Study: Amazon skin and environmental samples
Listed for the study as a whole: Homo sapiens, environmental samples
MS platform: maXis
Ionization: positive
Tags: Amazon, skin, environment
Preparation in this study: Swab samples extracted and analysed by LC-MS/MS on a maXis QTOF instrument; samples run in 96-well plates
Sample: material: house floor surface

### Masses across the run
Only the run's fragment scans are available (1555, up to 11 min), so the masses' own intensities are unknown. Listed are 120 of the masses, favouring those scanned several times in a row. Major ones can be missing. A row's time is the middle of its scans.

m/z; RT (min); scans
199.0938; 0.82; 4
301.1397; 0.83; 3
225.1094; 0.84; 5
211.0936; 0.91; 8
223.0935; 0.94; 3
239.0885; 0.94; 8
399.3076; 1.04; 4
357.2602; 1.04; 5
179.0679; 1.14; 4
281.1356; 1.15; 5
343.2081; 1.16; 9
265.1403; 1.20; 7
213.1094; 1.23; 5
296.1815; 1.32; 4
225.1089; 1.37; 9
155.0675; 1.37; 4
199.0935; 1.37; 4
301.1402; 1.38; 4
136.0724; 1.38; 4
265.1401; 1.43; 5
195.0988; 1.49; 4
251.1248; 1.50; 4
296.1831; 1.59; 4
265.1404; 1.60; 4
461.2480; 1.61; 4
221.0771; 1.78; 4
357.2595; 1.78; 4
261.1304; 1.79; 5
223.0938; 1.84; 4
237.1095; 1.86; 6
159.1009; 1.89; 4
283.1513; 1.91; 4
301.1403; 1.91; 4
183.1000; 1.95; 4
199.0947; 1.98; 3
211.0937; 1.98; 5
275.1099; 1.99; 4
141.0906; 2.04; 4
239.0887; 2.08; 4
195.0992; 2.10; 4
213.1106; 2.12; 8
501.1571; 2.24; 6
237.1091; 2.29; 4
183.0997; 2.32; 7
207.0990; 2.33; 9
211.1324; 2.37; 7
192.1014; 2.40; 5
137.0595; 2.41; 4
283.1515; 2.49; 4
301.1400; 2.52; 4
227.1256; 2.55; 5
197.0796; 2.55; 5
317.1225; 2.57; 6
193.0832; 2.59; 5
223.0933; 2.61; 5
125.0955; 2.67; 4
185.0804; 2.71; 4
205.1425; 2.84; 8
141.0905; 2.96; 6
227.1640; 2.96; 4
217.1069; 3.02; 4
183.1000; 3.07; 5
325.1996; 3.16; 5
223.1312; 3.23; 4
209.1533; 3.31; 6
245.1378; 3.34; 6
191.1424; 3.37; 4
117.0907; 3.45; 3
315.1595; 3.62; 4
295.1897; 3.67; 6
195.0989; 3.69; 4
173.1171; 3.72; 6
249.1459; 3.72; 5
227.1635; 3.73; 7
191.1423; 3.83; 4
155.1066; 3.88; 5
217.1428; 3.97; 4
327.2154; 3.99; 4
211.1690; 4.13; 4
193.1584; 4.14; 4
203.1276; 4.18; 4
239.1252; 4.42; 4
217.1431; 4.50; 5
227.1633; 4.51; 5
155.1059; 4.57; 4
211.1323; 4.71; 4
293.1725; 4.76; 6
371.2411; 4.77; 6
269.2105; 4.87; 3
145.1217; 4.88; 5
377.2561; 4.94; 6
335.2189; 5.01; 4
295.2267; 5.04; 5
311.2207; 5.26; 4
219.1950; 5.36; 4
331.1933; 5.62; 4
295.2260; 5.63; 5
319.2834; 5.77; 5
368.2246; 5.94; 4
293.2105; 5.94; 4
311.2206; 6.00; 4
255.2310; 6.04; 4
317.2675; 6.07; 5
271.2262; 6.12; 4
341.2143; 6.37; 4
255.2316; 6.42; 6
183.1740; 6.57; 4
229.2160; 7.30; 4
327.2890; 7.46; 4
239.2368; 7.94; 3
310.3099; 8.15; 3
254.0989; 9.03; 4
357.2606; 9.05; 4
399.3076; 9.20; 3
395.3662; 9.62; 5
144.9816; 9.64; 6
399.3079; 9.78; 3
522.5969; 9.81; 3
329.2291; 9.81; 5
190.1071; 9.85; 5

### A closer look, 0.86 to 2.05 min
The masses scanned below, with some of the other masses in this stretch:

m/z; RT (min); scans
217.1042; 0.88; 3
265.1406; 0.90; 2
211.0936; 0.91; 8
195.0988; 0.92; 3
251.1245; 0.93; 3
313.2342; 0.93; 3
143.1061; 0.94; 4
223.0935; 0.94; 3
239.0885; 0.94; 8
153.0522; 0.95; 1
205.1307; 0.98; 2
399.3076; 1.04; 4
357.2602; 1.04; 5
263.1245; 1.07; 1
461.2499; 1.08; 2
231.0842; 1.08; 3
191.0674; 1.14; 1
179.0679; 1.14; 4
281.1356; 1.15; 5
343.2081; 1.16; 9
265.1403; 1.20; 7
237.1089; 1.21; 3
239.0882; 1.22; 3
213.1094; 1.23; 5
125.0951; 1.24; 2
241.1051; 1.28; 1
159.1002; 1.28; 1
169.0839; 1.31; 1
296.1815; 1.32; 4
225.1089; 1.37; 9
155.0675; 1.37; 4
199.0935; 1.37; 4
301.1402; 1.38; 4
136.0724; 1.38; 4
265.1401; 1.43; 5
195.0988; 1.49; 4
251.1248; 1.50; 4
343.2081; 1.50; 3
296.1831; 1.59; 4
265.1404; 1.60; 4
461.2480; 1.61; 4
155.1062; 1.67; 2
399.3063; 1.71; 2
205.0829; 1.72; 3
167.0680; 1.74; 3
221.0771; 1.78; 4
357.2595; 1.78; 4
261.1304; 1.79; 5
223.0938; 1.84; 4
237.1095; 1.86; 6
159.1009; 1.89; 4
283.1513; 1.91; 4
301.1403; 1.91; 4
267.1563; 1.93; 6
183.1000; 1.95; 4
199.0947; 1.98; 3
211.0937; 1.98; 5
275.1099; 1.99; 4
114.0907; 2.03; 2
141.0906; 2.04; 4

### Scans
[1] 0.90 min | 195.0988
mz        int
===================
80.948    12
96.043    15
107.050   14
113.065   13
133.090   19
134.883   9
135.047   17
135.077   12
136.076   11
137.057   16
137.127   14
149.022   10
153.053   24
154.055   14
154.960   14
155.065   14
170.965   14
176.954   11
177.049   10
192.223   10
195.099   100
Best ion formula, uncertain: C9H16NaO3+. This ion alone may not settle the call.

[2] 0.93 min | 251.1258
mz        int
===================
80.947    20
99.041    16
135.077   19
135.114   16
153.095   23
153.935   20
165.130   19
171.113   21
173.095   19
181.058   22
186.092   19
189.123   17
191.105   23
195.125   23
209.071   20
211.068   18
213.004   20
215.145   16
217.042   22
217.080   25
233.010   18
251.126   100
Best ion formula, uncertain: C12H20NaO4+. Some main peaks are unassigned, so the spectrum may be mixed.

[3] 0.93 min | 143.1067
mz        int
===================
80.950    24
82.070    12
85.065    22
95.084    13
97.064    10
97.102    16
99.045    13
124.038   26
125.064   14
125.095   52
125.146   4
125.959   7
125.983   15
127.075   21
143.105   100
Precursor loses H2O to 125.095, CH2O2 to 97.102, C2H6O to 97.064. Small ions: 99.045 C5H7O2+, 97.102 C7H13+, 85.065 C5H9O+.

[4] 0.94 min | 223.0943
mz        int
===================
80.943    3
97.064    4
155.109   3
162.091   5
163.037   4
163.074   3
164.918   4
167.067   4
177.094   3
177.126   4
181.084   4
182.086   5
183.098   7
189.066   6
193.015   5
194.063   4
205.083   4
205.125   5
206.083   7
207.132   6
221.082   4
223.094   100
Best ion formula, uncertain: C10H16NaO4+. This scan alone may not settle the call.

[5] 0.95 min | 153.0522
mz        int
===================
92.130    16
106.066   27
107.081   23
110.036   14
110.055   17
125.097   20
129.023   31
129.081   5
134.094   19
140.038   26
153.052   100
Best ion formula, uncertain: C6H10NaO3+. This scan alone may not settle the call.

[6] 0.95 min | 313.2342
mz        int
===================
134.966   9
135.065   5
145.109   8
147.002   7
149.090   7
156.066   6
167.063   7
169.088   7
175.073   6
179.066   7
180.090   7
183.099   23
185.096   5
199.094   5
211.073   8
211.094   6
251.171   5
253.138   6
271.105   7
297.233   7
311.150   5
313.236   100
Unassigned.

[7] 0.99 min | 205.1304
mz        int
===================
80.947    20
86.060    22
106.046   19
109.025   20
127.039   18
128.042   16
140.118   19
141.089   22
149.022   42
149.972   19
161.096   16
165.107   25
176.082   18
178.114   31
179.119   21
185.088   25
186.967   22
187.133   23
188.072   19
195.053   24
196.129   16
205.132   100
Small ions: 86.060 C4H8NO+.

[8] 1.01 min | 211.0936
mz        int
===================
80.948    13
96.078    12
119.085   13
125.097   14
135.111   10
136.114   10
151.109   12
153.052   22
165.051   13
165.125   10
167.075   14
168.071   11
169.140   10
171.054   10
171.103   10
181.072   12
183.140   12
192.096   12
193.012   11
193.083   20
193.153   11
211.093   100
Best ion formula, uncertain: C9H16NaO4+. This scan alone may not settle the call.

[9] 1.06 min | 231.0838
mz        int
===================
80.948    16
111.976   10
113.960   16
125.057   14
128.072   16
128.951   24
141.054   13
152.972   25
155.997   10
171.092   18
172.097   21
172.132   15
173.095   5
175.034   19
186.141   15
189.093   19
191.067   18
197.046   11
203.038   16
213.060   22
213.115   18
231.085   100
Small ions: 171.092 C11H11N2+.

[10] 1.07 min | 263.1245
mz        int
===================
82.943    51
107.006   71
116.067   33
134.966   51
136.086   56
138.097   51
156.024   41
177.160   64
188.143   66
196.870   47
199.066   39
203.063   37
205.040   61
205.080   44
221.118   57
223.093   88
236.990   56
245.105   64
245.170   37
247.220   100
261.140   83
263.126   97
Best ion formula, uncertain: C13H20NaO4+. This ion alone may not settle the call. Some main peaks are unassigned, so the spectrum may be mixed.

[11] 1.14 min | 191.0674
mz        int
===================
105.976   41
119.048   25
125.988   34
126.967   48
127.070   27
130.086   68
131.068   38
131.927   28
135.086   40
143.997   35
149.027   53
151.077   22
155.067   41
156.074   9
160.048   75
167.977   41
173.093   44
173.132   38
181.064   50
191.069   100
Best ion formula, uncertain: C9H12NaO3+. This ion alone may not settle the call.

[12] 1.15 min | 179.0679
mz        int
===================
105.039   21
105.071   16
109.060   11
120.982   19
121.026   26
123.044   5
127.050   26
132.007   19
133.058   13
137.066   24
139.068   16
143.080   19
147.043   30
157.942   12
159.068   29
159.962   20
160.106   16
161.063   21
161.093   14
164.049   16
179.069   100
The ion is C8H12NaO3+. This ion alone may not settle the call. Some main peaks are unassigned, so the spectrum may be mixed.

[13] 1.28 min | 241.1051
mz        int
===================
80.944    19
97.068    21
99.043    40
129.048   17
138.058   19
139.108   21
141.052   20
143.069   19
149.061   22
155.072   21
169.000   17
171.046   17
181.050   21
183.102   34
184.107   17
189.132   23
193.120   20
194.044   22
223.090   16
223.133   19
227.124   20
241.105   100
Best ion formula, uncertain: C10H18NaO5+.

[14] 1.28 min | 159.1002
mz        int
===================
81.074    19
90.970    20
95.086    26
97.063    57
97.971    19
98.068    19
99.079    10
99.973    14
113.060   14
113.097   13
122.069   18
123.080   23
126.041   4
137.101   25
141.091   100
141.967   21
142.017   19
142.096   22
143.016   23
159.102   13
Precursor loses C2H4O2 to 99.079. Small ions: 95.086 C7H11+.

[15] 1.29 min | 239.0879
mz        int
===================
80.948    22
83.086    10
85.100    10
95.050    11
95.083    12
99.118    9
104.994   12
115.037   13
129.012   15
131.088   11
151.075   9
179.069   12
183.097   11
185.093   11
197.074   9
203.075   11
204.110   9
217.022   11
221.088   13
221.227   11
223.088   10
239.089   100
Small ions: 95.050 C6H7O+, 85.100 C6H13+, 83.086 C6H11+.

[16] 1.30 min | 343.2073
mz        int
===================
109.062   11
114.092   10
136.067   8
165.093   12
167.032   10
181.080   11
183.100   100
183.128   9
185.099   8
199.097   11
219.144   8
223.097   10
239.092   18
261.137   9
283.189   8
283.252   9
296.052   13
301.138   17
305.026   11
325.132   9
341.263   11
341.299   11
Best ion formula, uncertain: C16H32NaO6+. This scan alone may not settle the call.
Peaks:
- 109.062: C5H10NaO+
- 183.100: C8H16NaO3+
- 283.189: C14H28NaO4+ (loss of C2H4O2)

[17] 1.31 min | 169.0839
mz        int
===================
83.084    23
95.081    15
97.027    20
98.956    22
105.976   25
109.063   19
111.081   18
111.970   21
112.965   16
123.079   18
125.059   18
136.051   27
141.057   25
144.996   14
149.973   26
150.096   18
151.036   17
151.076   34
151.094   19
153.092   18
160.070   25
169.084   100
Precursor loses CH2O2 to 123.079, C2H4O2 to 109.063, C3H2O3 to 83.084.

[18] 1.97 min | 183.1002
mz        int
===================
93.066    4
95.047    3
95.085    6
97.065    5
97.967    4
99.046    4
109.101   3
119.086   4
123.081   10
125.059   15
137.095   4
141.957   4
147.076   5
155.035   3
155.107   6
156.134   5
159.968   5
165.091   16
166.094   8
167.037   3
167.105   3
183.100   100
Precursor loses CH2O2 to 137.095, C2H2O3 to 109.101. Small ions: 155.107 C9H15O2+, 123.081 C8H11O+, 119.086 C9H11+, 109.101 C8H13+.

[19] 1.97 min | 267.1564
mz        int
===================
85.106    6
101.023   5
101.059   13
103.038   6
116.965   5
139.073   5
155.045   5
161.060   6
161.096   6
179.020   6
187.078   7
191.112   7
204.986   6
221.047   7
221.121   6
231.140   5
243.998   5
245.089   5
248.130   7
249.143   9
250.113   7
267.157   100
Best ion formula, uncertain: C13H24NaO4+. This scan alone may not settle the call.

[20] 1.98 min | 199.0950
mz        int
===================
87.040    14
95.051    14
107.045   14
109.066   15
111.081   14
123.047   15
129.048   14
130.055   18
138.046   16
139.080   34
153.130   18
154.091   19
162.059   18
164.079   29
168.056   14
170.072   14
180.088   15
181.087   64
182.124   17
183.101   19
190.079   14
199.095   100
Unknown.

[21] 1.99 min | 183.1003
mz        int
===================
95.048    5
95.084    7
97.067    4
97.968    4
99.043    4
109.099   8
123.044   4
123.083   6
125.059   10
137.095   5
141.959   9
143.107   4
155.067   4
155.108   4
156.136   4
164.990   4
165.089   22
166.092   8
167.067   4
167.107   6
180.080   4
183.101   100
Precursor loses H2O to 165.089, CH2O2 to 137.095, C2H2O3 to 109.099.

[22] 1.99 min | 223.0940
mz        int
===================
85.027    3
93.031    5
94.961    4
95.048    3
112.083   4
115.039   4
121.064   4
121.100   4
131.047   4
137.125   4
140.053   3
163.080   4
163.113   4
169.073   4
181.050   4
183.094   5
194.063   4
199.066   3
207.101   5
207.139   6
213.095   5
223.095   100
Best ion formula, uncertain: C10H16NaO4+. This scan alone may not settle the call.

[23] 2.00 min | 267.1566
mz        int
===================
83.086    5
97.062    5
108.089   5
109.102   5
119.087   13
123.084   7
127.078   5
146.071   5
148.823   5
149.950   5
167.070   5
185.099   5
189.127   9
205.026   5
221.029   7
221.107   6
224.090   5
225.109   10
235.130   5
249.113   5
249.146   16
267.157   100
Best ion formula, uncertain: C13H24NaO4+. This scan alone may not settle the call.

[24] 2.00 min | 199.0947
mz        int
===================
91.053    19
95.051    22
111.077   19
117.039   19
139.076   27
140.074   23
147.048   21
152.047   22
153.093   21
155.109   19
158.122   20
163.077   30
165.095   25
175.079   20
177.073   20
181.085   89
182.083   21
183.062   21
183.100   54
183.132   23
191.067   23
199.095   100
Precursor loses H2O to 181.085.

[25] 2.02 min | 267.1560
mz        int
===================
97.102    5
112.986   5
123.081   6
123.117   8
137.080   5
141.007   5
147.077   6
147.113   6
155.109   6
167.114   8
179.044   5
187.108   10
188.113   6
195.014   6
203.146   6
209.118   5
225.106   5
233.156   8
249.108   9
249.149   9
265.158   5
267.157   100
Best ion formula, uncertain: C13H24NaO4+. This scan alone may not settle the call.

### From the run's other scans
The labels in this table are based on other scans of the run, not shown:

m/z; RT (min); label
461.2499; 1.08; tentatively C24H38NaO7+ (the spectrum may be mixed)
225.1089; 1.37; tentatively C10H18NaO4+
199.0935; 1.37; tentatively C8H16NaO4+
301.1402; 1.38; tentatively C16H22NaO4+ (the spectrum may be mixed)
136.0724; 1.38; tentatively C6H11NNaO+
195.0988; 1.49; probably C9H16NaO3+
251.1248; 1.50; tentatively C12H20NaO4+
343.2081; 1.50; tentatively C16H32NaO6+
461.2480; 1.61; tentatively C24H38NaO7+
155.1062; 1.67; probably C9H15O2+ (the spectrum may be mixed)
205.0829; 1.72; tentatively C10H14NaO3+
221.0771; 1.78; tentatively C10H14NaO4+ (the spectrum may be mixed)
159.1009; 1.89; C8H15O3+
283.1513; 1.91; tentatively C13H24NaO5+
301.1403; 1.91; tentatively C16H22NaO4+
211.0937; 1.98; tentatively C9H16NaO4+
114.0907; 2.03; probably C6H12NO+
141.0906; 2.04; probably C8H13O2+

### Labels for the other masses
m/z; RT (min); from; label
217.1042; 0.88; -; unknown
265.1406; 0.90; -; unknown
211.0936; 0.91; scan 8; tentatively C9H16NaO4+
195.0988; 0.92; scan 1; tentatively C9H16NaO3+
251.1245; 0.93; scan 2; tentatively C12H20NaO4+ (the spectrum may be mixed)
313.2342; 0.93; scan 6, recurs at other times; unknown (perhaps background, or a peak's tail)
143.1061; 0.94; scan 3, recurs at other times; unknown (perhaps background, or a peak's tail)
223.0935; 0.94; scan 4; tentatively C10H16NaO4+
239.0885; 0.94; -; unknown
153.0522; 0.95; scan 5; tentatively C6H10NaO3+
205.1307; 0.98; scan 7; unknown
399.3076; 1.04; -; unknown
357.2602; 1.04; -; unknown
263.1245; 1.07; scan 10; tentatively C13H20NaO4+ (the spectrum may be mixed)
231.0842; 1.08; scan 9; unknown
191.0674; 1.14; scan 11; tentatively C9H12NaO3+
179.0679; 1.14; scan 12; probably C8H12NaO3+ (the spectrum may be mixed)
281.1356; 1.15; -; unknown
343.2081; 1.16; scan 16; tentatively C16H32NaO6+
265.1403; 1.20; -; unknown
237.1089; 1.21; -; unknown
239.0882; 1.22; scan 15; unknown
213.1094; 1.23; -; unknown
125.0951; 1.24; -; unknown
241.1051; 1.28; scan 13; tentatively C10H18NaO5+
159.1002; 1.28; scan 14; unknown
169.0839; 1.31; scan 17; unknown
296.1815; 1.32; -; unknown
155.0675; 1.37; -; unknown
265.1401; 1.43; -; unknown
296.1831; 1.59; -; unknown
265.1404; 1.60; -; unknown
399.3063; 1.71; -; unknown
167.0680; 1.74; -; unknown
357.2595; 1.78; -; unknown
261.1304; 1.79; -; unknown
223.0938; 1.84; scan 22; tentatively C10H16NaO4+
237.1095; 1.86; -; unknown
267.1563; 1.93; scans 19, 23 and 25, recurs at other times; tentatively C13H24NaO4+ (perhaps background, or a peak's tail)
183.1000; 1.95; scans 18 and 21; unknown
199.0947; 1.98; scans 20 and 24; unknown
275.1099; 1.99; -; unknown